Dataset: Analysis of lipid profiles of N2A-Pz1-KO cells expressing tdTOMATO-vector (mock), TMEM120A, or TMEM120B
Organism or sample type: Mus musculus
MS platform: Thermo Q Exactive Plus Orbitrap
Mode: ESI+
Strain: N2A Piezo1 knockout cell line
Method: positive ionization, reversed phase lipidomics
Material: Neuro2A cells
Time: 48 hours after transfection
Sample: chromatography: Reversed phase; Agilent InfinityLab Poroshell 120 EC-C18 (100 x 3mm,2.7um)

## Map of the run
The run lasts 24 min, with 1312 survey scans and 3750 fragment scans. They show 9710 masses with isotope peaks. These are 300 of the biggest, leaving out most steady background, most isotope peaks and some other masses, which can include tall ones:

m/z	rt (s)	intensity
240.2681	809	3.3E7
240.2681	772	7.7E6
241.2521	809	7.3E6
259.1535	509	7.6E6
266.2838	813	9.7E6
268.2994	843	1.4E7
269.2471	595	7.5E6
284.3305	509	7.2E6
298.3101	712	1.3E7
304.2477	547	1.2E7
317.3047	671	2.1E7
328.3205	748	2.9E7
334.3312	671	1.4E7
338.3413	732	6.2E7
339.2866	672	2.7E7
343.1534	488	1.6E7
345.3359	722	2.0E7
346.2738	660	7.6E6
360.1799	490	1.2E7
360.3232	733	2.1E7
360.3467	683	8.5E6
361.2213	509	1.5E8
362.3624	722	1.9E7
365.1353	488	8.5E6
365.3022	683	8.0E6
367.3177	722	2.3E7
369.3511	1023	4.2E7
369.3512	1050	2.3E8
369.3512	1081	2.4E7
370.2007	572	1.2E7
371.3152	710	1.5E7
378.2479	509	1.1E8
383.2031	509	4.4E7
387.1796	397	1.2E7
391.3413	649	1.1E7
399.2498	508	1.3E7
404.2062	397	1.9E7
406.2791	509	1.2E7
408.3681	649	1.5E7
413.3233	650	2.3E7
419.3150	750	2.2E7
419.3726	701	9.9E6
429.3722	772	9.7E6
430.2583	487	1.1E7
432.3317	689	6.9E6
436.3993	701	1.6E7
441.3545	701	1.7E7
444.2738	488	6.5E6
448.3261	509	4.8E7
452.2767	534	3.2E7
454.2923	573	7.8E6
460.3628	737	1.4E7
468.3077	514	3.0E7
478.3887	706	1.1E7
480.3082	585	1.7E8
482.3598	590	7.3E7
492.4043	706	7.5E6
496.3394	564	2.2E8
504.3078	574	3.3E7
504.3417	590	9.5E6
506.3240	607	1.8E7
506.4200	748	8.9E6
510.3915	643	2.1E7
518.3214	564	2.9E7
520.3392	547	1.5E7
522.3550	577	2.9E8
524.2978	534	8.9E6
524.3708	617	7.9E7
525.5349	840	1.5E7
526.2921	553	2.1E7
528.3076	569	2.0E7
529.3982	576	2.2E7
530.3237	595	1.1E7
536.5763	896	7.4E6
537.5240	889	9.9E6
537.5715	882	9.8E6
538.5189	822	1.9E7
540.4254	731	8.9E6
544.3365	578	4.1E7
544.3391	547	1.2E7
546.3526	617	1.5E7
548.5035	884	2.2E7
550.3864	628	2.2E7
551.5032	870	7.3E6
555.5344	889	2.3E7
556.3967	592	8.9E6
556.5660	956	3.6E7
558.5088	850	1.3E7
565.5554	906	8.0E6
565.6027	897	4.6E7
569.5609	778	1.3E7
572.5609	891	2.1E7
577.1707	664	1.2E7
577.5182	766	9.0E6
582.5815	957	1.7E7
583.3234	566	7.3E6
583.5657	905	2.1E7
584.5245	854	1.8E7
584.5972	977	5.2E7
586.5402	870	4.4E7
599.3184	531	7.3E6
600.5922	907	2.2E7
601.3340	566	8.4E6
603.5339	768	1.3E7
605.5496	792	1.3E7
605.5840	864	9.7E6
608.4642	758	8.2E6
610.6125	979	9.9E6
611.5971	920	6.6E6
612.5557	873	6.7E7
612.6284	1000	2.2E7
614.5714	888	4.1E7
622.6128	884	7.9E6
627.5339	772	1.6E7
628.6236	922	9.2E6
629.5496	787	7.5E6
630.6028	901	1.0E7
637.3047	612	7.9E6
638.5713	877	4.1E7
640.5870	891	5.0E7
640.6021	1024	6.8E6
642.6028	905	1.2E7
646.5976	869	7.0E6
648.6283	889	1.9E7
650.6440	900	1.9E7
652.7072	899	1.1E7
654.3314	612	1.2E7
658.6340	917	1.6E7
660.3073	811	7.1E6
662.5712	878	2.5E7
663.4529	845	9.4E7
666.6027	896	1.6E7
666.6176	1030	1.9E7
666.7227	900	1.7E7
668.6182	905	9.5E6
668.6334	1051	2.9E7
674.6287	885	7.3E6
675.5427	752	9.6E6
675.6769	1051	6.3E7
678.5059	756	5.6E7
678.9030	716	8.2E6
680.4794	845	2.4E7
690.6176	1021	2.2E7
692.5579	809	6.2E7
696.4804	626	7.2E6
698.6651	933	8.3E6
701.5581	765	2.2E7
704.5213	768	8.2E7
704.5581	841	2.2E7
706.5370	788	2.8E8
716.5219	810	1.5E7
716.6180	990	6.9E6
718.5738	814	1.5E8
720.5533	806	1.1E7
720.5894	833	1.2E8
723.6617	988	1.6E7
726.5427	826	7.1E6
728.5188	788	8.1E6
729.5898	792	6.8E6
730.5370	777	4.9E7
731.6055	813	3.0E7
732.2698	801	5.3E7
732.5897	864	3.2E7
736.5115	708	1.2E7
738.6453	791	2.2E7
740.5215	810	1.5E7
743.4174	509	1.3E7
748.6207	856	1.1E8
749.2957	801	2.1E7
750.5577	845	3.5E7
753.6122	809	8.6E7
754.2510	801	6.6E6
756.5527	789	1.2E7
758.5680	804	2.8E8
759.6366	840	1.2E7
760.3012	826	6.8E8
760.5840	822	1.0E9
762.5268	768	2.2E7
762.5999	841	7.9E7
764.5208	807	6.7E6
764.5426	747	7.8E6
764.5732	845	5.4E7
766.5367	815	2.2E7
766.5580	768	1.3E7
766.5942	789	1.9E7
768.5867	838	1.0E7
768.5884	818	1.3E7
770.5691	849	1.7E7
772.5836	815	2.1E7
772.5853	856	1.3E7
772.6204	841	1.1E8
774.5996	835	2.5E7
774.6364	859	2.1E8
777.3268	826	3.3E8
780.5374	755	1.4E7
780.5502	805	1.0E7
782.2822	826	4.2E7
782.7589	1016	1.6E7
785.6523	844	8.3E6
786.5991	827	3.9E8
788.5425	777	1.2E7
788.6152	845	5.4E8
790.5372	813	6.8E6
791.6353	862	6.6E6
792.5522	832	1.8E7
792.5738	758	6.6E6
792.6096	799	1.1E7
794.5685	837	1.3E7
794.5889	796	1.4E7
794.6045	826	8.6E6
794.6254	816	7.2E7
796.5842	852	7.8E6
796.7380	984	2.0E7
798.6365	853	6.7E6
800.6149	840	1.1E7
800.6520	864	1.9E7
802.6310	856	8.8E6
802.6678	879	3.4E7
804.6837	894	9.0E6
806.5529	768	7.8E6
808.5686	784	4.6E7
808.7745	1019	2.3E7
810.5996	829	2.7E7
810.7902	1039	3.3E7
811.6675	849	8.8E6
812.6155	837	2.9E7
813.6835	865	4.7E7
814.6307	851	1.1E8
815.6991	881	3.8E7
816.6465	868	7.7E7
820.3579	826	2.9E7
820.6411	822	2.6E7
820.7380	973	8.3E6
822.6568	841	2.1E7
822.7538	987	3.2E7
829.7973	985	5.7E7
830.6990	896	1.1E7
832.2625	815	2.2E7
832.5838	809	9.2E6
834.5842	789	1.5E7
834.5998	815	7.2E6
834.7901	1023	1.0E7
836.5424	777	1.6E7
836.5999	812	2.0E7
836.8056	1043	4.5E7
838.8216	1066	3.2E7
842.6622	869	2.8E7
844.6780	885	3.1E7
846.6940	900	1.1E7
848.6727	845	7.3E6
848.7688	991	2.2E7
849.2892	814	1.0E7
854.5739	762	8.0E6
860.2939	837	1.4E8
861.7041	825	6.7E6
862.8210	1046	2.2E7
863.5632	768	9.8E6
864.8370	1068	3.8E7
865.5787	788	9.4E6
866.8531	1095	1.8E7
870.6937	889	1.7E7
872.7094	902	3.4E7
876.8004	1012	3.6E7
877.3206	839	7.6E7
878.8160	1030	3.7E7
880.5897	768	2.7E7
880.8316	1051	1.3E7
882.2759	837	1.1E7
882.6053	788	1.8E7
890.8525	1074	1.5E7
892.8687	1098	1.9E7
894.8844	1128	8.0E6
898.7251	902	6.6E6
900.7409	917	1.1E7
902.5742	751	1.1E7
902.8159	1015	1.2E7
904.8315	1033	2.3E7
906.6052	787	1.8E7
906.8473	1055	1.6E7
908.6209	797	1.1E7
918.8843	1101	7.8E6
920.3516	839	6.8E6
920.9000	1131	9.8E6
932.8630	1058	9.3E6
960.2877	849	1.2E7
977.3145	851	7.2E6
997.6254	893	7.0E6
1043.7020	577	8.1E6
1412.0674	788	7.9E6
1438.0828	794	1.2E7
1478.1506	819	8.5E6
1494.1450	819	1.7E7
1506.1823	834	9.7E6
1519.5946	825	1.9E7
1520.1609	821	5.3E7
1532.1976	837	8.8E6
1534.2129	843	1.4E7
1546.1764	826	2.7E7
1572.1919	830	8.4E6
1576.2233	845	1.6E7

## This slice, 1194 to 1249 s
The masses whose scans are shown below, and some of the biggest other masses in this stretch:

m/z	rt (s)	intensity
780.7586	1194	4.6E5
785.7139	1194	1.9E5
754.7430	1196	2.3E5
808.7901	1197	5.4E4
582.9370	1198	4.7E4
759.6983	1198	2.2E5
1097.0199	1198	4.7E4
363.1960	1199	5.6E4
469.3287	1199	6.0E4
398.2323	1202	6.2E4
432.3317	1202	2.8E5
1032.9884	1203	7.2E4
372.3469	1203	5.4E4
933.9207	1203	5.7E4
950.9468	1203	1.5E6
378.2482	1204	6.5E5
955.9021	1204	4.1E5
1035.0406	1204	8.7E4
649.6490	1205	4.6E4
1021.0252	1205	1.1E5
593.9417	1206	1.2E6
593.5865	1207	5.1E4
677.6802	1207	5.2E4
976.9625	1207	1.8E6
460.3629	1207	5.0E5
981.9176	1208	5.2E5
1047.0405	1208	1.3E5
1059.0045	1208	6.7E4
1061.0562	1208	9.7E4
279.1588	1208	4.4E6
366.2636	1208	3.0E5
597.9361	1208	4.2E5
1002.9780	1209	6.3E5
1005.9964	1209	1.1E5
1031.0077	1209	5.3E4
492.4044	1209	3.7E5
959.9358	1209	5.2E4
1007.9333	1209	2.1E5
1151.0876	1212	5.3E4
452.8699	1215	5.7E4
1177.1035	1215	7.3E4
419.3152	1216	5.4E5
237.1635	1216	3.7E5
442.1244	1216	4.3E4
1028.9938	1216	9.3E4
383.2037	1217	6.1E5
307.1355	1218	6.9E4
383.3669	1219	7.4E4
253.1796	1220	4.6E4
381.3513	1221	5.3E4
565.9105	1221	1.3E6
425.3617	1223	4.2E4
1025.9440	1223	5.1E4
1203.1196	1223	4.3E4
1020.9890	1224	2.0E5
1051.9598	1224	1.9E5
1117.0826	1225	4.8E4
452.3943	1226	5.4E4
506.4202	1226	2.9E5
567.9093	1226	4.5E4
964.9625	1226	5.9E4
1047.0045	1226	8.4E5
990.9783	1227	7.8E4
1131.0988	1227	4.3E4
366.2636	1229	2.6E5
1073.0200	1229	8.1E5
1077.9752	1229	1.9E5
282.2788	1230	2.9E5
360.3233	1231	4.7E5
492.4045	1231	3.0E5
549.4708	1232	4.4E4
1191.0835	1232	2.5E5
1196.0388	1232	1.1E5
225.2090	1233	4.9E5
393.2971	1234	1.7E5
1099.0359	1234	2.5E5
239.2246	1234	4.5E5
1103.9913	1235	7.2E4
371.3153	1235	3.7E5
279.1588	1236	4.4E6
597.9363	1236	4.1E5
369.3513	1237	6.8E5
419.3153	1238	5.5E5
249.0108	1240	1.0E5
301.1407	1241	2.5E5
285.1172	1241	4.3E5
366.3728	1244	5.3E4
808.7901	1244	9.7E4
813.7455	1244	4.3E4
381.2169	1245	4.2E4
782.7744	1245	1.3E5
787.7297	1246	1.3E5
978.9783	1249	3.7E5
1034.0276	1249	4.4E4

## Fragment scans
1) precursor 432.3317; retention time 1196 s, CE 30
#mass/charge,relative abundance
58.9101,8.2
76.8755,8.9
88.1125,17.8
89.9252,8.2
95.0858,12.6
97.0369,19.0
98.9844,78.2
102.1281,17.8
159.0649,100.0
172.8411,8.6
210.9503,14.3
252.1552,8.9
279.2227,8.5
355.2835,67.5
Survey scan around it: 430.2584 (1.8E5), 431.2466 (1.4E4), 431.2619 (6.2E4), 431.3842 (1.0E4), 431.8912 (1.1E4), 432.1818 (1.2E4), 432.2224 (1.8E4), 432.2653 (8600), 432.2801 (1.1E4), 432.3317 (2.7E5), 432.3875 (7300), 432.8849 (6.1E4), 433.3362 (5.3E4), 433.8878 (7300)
Tentative composition C23H46NO6+.

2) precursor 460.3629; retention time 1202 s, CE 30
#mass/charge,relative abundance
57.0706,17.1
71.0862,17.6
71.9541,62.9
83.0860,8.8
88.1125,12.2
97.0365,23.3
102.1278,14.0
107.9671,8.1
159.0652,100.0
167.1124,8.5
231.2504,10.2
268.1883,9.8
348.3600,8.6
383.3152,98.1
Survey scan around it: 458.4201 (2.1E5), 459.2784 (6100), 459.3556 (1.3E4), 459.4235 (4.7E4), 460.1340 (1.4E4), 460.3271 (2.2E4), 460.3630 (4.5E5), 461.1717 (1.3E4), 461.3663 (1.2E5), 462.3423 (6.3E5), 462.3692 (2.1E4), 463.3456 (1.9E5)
Tentative composition C25H50NO6+.

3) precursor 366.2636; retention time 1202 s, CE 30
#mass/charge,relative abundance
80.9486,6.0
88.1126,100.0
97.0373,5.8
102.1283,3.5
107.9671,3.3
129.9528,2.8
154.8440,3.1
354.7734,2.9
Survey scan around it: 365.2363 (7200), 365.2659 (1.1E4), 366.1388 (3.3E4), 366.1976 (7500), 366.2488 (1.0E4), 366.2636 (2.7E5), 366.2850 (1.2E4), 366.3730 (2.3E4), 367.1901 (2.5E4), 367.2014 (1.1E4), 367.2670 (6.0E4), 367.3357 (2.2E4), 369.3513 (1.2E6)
Tentative composition C21H36NO4+. Estimated probability 0.74.
Peak formulas, by exact mass:
88.1126 C5H14N+

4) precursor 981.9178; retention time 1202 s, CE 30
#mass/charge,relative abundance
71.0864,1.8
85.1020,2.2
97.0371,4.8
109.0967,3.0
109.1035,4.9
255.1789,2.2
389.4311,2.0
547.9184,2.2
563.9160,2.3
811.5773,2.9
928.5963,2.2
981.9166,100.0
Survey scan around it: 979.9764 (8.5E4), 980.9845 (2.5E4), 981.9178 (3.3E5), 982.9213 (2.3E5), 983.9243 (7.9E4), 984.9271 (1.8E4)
Tentative composition C63H122NaO5+. This ion alone may not settle the call.

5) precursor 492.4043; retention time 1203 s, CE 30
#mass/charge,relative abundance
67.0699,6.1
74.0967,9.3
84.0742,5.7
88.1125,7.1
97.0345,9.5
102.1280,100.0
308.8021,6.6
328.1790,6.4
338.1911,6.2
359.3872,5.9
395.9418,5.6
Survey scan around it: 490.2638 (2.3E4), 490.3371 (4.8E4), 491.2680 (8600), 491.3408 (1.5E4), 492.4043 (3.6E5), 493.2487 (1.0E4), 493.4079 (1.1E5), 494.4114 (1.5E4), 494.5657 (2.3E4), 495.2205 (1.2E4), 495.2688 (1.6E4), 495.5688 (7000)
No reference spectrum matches. Formula candidates: C30H54NO4+ 0.73. The first would be C30H53NO4 as [M+H]+. Under C30H54NO4+: peaks explained: 102.1280 C6H16N+, 88.1125 C5H14N+, 74.0967 C4H12N+.

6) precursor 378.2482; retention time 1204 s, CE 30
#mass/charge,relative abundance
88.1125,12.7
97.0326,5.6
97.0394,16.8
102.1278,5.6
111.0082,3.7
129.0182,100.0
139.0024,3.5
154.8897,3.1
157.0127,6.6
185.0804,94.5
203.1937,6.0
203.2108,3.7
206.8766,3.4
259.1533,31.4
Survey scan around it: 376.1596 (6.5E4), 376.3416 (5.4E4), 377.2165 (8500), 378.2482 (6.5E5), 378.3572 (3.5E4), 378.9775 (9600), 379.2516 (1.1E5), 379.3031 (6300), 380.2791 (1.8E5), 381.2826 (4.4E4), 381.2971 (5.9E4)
Likely Tributyl citrate, CCCCOC(=O)CC(O)(CC(=O)OCCCC)C(=O)OCCCC or a close isomer (C18H32O7, [M+NH4]+). Estimated probability 0.81.
Candidates for C18H32O7 [M+NH4]+, with the chance of each:
Tributyl citrate, CCCCOC(=O)CC(O)(CC(=O)OCCCC)C(=O)OCCCC: 0.39
tris(2-methylpropyl) 2-hydroxypropane-1,2,3-tricarboxylate, CC(C)COC(=O)CC(O)(CC(=O)OCC(C)C)C(=O)OCC(C)C: 0.04
other: 0.57
Peak formulas, by exact mass:
129.0182 C5H5O4+
157.0127 C6H5O5+
185.0804 C9H13O4+

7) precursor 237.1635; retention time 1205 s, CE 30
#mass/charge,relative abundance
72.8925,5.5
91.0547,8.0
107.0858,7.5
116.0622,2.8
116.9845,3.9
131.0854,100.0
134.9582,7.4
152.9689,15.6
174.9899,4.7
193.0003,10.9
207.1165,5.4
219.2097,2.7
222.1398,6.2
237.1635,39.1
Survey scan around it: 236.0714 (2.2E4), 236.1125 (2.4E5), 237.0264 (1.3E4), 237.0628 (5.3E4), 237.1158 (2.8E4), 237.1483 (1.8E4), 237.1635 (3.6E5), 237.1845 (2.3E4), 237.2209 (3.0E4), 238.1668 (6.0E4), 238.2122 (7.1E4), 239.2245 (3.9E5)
Tentative composition C18H21+. Estimated probability 0.70.
Candidates for C18H22O [M+H-H2O]+, with the chance of each:
1,1-bis(3,5-dimethylphenyl)ethanol, Cc1cc(C)cc(C(C)(O)c2cc(C)cc(C)c2)c1: 0.21
1,1-bis(2,5-dimethylphenyl)ethanol, Cc1ccc(C)c(C(C)(O)c2cc(C)ccc2C)c1: 0.04
1,1-bis(2,6-dimethylphenyl)ethanol, Cc1cccc(C)c1C(C)(O)c1c(C)cccc1C: 0.04
other: 0.71
Peak formulas, by exact mass:
91.0547 C7H7+ loss of C11H14
107.0858 C8H11+ loss of C10H10
131.0854 C10H11+ loss of C8H10
207.1165 C16H15+ loss of C2H6
237.1635 C18H21+ precursor

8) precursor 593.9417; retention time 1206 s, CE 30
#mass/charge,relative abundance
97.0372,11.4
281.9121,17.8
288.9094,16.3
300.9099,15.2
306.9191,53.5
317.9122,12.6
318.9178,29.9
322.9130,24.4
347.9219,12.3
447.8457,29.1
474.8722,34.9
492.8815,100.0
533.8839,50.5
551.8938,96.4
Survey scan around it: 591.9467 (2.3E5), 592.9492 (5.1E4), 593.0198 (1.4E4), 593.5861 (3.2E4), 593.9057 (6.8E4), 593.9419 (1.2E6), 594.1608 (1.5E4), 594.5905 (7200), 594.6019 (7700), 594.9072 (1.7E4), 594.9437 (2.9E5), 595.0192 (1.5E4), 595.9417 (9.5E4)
Reads as inorganic or metal-containing ion. Estimated probability 0.80.

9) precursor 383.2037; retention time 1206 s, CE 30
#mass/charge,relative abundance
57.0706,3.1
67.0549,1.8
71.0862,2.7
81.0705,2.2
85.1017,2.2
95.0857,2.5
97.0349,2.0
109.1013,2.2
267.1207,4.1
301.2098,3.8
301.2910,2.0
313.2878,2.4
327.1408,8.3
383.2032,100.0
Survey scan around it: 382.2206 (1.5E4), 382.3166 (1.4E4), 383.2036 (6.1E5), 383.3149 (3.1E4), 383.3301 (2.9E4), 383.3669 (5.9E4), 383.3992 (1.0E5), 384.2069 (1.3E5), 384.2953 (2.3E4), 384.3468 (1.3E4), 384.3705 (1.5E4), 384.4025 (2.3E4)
Composition C18H32NaO7+; not identified further.

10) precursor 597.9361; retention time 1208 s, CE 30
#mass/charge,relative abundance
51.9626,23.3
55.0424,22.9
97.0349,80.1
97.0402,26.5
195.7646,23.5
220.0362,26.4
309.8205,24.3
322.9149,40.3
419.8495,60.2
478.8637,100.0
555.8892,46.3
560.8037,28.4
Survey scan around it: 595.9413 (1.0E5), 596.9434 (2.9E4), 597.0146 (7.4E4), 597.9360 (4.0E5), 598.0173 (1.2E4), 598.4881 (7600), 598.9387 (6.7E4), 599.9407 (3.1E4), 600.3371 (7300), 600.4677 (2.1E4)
Reads as inorganic or metal-containing ion. Estimated probability 0.80.

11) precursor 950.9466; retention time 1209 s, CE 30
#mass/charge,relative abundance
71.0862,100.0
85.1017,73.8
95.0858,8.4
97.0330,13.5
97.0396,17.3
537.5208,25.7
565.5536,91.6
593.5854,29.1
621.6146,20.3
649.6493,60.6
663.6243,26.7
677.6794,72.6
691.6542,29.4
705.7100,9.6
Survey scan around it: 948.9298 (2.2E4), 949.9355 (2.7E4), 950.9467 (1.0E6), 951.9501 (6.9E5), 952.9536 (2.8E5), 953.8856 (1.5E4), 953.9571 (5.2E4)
Tentative composition C61H124NO5+.

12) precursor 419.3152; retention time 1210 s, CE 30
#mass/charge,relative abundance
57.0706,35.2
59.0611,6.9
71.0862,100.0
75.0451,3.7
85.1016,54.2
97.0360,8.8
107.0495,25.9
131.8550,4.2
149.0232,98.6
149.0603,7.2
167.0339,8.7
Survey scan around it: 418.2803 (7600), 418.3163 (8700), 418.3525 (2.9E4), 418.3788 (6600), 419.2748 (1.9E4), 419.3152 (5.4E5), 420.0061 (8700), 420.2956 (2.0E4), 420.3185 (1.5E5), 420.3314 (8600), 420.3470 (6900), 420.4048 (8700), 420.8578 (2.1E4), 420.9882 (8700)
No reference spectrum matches. Formula: undetermined. By mass alone: 107.0495 C7H7O+, 85.1016 C6H13+, 71.0862 C5H11+.

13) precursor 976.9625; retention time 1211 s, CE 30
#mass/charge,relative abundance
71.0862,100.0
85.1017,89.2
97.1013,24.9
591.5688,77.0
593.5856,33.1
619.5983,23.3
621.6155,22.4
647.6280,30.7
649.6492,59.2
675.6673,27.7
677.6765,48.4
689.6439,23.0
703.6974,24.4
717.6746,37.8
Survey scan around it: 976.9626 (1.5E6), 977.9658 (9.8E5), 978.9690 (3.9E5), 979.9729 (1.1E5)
Comes out with scan 4, and the two masses fit one molecule, C63H122O5, as [M+Na]+ there and [M+NH4]+ here. So this ion is probably C63H126NO5+.
Peak formulas, by exact mass:
71.0862 C5H11+
85.1017 C6H13+
97.1013 C7H13+
649.6492 C43H85O3+
675.6673 C45H87O3+
703.6974 C47H91O3+

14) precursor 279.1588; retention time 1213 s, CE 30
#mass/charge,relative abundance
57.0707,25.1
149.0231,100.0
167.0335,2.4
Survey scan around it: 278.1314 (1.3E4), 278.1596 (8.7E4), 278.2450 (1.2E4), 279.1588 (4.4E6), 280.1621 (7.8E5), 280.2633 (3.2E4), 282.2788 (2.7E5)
Ion C16H23O4+, likely [M+H]+ of C16H22O4; structure open. Estimated probability 1.00. Class: Benzene and substituted derivatives.
Peak formulas, by exact mass:
57.0707 C4H9+
149.0231 C8H5O3+ loss of C8H18O

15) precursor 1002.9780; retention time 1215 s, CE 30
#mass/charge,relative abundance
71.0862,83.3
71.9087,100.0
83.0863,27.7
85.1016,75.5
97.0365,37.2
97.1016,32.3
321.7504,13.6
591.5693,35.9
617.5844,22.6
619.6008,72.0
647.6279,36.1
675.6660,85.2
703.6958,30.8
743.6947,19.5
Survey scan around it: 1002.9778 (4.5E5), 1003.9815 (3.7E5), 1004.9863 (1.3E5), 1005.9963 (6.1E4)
Composition C65H128NO5+; not identified further.

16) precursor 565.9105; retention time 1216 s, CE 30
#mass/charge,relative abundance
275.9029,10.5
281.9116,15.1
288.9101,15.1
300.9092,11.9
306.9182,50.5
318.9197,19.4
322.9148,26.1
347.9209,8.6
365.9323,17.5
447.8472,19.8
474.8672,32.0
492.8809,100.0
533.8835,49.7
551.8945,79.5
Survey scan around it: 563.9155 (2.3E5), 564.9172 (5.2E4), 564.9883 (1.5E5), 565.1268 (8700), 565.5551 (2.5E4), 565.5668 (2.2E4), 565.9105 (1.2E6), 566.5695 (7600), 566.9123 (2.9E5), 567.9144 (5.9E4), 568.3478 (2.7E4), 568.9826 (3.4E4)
Reads as inorganic or metal-containing ion. Estimated probability 0.80.

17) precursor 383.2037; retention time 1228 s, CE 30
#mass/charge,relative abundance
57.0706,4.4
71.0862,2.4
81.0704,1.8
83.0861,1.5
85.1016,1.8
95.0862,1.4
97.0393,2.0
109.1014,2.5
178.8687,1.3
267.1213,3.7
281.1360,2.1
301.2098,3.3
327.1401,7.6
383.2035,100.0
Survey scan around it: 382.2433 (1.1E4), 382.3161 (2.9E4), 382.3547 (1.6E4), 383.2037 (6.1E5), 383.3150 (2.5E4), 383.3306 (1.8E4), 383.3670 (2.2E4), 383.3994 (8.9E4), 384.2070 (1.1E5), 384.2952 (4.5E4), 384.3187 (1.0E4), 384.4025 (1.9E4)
Composition C18H32NaO7+; not identified further. This scan alone may not settle the call.

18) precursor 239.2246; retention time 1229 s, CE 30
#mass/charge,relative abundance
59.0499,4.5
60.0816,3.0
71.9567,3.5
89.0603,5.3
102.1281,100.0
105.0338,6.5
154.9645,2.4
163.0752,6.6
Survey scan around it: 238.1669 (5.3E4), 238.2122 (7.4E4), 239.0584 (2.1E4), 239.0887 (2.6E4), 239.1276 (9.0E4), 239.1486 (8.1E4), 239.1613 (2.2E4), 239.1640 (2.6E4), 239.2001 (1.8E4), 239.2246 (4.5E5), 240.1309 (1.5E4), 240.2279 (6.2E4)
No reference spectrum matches. Formula: undetermined. By mass alone: 102.1281 C6H16N+.

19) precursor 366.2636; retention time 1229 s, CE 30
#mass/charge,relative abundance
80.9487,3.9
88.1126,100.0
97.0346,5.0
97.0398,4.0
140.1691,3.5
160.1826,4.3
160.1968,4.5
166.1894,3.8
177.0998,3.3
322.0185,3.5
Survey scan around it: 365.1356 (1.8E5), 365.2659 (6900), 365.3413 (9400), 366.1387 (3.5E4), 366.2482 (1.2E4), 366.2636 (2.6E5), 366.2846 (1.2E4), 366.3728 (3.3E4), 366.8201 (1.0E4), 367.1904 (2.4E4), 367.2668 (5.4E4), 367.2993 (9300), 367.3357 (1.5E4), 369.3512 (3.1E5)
Tentative composition C21H36NO4+. Estimated probability 0.82.
Peak formulas, by exact mass:
88.1126 C5H14N+

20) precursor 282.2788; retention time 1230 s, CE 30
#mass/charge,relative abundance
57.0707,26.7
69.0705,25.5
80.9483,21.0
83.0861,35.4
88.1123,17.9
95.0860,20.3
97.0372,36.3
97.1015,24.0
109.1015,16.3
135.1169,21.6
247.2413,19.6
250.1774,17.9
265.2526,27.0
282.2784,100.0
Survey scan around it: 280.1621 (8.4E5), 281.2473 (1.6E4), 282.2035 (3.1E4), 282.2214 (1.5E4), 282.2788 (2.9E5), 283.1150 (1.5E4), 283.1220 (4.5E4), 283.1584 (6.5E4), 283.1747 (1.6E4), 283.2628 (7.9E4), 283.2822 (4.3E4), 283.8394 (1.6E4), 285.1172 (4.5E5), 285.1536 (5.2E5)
Composition C18H36NO+; not identified further. Estimated probability 0.99. Class: Fatty Acyls.
Peak formulas, by exact mass:
57.0707 C4H9+
69.0705 C5H9+
83.0861 C6H11+ loss of C12H25NO
88.1123 C5H14N+ loss of C13H22O
95.0860 C7H11+ loss of C11H25NO
97.1015 C7H13+ loss of C11H23NO
109.1015 C8H13+ loss of C10H23NO
135.1169 C10H15+
265.2526 C18H33O+ loss of NH3
282.2784 C18H36NO+ precursor

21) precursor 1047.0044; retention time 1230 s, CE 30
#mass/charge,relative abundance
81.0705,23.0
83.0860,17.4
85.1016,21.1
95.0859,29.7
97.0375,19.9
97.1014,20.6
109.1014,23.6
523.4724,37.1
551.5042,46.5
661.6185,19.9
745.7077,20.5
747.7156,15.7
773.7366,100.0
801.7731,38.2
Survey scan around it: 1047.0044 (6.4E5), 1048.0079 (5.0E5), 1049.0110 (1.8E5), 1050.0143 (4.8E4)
Composition C67H132NO6+; not identified further. This scan alone may not settle the call.

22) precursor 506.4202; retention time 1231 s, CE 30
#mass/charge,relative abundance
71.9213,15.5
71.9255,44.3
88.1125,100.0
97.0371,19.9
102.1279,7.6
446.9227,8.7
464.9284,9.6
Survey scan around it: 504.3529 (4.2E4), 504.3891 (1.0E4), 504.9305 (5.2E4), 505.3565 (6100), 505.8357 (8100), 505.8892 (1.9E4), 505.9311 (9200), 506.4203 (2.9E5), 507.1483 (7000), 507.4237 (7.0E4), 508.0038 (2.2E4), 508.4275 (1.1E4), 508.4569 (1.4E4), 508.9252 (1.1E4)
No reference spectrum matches. Formula: undetermined. By mass alone: 102.1279 C6H16N+, 88.1125 C5H14N+.

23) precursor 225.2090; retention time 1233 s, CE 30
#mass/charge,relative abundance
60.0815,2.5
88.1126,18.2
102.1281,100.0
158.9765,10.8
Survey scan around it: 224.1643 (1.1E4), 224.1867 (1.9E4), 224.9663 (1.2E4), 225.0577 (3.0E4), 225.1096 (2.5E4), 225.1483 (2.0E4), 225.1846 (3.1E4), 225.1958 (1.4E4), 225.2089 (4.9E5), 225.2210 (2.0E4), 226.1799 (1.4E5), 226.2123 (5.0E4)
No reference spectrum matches. Formula: undetermined. By mass alone: 102.1281 C6H16N+, 88.1126 C5H14N+.

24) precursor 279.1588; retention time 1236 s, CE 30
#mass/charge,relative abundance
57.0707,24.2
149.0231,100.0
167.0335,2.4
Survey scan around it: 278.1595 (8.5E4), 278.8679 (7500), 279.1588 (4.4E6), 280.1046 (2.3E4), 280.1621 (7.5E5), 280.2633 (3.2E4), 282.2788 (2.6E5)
Ion C16H23O4+, likely [M+H]+ of C16H22O4; structure open. Estimated probability 1.00. Class: Benzene and substituted derivatives.
Peak formulas, by exact mass:
57.0707 C4H9+
149.0231 C8H5O3+ loss of C8H18O

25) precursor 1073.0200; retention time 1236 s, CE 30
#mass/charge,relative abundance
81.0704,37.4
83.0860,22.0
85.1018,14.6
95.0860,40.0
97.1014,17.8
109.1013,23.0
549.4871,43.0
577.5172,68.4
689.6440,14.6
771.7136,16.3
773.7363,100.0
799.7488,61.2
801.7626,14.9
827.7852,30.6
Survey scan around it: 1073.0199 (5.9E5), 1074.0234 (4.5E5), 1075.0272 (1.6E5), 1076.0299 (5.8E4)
Composition C69H134NO6+; not identified further.

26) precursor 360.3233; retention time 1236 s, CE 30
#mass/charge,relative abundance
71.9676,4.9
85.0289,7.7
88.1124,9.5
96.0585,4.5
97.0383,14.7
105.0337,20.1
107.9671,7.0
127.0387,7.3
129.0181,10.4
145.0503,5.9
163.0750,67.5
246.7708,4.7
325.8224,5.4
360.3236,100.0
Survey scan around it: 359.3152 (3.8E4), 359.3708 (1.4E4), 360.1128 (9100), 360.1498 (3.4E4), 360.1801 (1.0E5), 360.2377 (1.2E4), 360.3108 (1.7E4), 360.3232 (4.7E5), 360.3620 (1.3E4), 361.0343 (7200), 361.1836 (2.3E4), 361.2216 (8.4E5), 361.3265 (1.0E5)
Composition C22H43NNaO+; not identified further. This ion alone may not settle the call.

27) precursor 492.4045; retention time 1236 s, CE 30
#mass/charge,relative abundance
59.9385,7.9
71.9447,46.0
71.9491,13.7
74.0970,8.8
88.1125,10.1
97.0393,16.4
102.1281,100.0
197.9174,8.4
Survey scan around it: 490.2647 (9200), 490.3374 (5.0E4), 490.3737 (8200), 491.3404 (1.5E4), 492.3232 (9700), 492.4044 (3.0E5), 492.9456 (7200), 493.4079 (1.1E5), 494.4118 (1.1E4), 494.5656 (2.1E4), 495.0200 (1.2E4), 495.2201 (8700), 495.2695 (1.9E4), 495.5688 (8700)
Tentative composition C30H54NO4+. This scan alone may not settle the call. Estimated probability 0.78.

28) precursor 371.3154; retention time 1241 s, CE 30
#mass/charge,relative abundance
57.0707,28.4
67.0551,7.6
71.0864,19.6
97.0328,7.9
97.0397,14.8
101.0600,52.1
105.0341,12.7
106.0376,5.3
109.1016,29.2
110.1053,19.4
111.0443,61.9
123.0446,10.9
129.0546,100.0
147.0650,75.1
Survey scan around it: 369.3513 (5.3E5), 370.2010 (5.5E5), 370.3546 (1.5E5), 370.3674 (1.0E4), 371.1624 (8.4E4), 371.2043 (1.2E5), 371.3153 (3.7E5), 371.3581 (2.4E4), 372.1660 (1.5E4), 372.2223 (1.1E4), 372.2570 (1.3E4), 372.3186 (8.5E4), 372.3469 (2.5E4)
[M+H]+ of C22H42O4; best candidate, uncertain: Di(2-ethylhexyl) adipate, CCCCC(CC)COC(=O)CCCCC(=O)OCC(CC)CCCC. Estimated probability 0.69. Class: Fatty Acyls.
Candidates for C22H42O4 [M+H]+, with the chance of each:
Di(2-ethylhexyl) adipate, CCCCC(CC)COC(=O)CCCCC(=O)OCC(CC)CCCC: 0.69
other: 0.31
Peak formulas, by exact mass:
57.0707 C4H9+
67.0551 C5H7+
71.0864 C5H11+
101.0600 C5H9O2+
105.0341 C7H5O+
109.1016 C8H13+
111.0443 C6H7O2+
123.0446 C7H7O2+
129.0546 C6H9O3+
147.0650 C6H11O4+

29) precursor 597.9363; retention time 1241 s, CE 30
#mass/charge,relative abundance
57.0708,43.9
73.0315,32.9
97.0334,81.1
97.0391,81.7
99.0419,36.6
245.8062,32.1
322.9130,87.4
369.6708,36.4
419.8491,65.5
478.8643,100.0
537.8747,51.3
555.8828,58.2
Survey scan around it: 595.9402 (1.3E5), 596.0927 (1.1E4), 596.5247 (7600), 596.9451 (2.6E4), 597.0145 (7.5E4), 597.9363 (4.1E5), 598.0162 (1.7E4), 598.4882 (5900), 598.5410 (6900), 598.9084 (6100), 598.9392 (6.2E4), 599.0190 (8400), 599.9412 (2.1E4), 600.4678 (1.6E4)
Reads as inorganic or metal-containing ion. Estimated probability 0.80.

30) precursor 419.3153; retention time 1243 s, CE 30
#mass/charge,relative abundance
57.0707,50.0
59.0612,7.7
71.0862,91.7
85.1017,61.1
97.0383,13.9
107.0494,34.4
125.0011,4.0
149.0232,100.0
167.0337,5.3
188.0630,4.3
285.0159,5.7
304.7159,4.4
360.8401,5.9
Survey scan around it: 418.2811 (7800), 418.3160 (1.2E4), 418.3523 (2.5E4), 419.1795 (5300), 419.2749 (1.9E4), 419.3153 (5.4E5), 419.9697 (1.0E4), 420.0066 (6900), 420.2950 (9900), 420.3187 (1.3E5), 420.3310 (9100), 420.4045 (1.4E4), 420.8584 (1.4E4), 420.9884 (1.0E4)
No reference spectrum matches. Formula: undetermined. By mass alone: 107.0494 C7H7O+, 85.1017 C6H13+.

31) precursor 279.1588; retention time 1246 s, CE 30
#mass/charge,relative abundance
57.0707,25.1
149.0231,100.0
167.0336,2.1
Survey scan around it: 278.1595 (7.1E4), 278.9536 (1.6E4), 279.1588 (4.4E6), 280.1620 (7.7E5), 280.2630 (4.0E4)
Ion C16H23O4+, likely [M+H]+ of C16H22O4; structure open. Estimated probability 1.00. Class: Benzene and substituted derivatives.
Peak formulas, by exact mass:
57.0707 C4H9+
149.0231 C8H5O3+ loss of C8H18O

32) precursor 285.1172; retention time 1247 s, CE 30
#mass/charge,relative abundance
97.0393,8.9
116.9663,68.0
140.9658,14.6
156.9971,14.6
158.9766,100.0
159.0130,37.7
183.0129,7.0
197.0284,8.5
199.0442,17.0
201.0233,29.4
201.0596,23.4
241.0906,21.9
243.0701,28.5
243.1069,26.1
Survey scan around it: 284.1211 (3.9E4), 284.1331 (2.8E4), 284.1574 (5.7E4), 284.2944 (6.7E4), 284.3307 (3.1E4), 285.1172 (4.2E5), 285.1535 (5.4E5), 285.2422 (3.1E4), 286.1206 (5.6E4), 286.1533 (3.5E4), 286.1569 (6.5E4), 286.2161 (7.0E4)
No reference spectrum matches. Formula: undetermined. The spectrum may be mixed.

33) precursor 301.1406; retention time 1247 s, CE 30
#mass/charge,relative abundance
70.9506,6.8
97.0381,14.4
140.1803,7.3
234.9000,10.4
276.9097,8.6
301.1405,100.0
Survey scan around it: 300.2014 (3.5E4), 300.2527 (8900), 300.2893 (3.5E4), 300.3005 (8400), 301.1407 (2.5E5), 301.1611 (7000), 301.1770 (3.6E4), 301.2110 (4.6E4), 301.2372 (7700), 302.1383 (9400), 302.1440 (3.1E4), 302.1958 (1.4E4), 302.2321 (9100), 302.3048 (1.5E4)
Composition C16H22NaO4+; not identified further. This ion alone may not settle the call.

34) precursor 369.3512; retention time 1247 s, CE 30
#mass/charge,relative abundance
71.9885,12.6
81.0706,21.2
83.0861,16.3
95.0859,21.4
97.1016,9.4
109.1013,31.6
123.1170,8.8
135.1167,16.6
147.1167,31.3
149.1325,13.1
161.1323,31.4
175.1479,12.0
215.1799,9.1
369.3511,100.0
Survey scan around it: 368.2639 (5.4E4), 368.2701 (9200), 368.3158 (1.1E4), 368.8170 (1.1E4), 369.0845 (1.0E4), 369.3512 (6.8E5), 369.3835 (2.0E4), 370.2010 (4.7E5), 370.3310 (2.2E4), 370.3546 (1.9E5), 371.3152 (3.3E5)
[M+H-2H2O]+ of C27H48O2; a weak lead is 5-beta-cholestan-3-beta,6-beta-diol, CC(C)CCCC(C)C1CCC2C3CC(O)C4CC(O)CCC4(C)C3CCC12C or something close to it. Estimated probability 0.66. Class: Steroids and steroid derivatives.
Peak formulas, by exact mass:
81.0706 C6H9+
83.0861 C6H11+
95.0859 C7H11+
97.1016 C7H13+
109.1013 C8H13+
123.1170 C9H15+
135.1167 C10H15+
147.1167 C11H15+
149.1325 C11H17+
161.1323 C12H17+
175.1479 C13H19+ loss of C14H26
215.1799 C16H23+ loss of C11H22
369.3511 C27H45+ precursor

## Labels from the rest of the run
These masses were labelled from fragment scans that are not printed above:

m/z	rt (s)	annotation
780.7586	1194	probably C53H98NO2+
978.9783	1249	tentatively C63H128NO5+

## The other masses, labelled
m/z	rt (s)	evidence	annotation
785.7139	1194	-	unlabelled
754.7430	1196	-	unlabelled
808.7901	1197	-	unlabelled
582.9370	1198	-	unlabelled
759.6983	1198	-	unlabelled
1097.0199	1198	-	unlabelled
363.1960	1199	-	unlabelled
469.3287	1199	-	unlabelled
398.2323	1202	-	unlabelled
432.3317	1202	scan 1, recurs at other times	tentatively C23H46NO6+ (perhaps background, or a peak's tail)
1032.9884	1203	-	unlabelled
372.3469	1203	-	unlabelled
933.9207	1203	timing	probably [M+H]+ of the molecule that gives 950.9468 (tentatively C61H120O5)
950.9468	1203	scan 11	tentatively C61H124NO5+, which with 933.9207 and 955.9021 fits [M+NH4]+ of C61H120O5
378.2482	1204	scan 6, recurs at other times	likely Tributyl citrate or an isomer, C18H32O7 [M+NH4]+, usually a lab contaminant (perhaps background, or a peak's tail)
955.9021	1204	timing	probably [M+Na]+ of the molecule that gives 950.9468 (tentatively C61H120O5)
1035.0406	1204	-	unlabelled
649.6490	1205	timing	probably an in-source fragment of the molecule that gives 976.9625 (tentatively C63H122O5)
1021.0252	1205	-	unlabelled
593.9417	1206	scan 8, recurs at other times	probably an inorganic or metal-containing ion (perhaps background, or a peak's tail)
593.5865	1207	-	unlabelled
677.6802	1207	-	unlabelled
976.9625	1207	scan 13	tentatively C63H126NO5+, which with 959.9358, 981.9176 and 649.6490 fits [M+NH4]+ of C63H122O5
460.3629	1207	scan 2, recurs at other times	tentatively C25H50NO6+ (perhaps background, or a peak's tail)
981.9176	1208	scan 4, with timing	probably [M+Na]+ of the molecule that gives 976.9625 (tentatively C63H122O5)
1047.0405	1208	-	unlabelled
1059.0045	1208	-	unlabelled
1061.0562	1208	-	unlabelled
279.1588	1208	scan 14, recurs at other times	probably C16H22O4 [M+H]+ (perhaps background, or a peak's tail)
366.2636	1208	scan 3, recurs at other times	tentatively C21H36NO4+ (perhaps background, or a peak's tail)
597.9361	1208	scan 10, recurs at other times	probably an inorganic or metal-containing ion (perhaps background, or a peak's tail)
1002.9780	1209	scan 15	probably C65H128NO5+
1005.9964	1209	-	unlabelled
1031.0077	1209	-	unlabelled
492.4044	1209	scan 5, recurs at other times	unlabelled (perhaps background, or a peak's tail)
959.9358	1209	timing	probably [M+H]+ of the molecule that gives 976.9625 (tentatively C63H122O5)
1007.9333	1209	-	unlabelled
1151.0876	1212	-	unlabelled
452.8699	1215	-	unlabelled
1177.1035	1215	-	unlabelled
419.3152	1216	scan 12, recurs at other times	unlabelled (perhaps background, or a peak's tail)
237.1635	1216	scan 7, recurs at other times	tentatively C18H21+ (perhaps background, or a peak's tail)
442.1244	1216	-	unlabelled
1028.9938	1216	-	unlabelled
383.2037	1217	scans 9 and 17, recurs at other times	probably C18H32NaO7+ (perhaps background, or a peak's tail)
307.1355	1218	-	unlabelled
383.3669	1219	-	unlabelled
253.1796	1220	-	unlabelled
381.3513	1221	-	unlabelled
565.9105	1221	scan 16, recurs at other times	probably an inorganic or metal-containing ion (perhaps background, or a peak's tail)
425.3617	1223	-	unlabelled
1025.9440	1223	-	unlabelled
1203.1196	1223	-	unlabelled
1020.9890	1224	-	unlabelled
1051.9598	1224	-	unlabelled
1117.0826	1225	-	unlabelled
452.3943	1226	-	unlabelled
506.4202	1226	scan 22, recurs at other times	unlabelled (perhaps background, or a peak's tail)
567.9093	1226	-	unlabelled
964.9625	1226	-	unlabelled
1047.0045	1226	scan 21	probably C67H132NO6+
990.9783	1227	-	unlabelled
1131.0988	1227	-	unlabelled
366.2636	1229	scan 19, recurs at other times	tentatively C21H36NO4+ (perhaps background, or a peak's tail)
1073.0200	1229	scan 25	probably C69H134NO6+
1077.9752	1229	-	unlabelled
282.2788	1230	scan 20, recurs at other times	C18H36NO+ (perhaps background, or a peak's tail)
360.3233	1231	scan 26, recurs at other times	probably C22H43NNaO+ (perhaps background, or a peak's tail)
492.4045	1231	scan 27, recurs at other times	tentatively C30H54NO4+ (perhaps background, or a peak's tail)
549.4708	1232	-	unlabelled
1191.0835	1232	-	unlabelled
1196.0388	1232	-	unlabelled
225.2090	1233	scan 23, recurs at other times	unlabelled (perhaps background, or a peak's tail)
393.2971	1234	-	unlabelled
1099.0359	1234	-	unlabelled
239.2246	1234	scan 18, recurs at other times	unlabelled (perhaps background, or a peak's tail)
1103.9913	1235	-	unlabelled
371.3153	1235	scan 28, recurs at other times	tentatively Di(2-ethylhexyl) adipate, C22H42O4 [M+H]+, usually a lab contaminant (perhaps background, or a peak's tail)
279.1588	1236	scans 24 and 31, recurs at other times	probably C16H22O4 [M+H]+ (perhaps background, or a peak's tail)
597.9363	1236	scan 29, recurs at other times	probably an inorganic or metal-containing ion (perhaps background, or a peak's tail)
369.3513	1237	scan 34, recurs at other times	tentatively 5-beta-cholestan-3-beta,6-beta-diol or an isomer, C27H48O2 [M+H-2H2O]+ (perhaps background, or a peak's tail)
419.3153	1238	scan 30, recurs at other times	unlabelled (perhaps background, or a peak's tail)
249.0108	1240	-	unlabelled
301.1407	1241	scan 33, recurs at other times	probably C16H22NaO4+ (perhaps background, or a peak's tail)
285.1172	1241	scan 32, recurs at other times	unlabelled (perhaps background, or a peak's tail)
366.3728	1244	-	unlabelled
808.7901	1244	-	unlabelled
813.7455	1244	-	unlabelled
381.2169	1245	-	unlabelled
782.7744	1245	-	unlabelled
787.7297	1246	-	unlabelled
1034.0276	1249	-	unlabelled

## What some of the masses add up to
- At 1203 s, 3 masses probably come from one molecule, C61H120O5: 950.9468 [M+NH4]+, 933.9207 [M+H]+ and 955.9021 [M+Na]+.
- At 1207 s, 4 masses probably come from one molecule, C63H122O5: 976.9625 [M+NH4]+, 959.9358 [M+H]+, 981.9176 [M+Na]+ and 649.6490 fragment.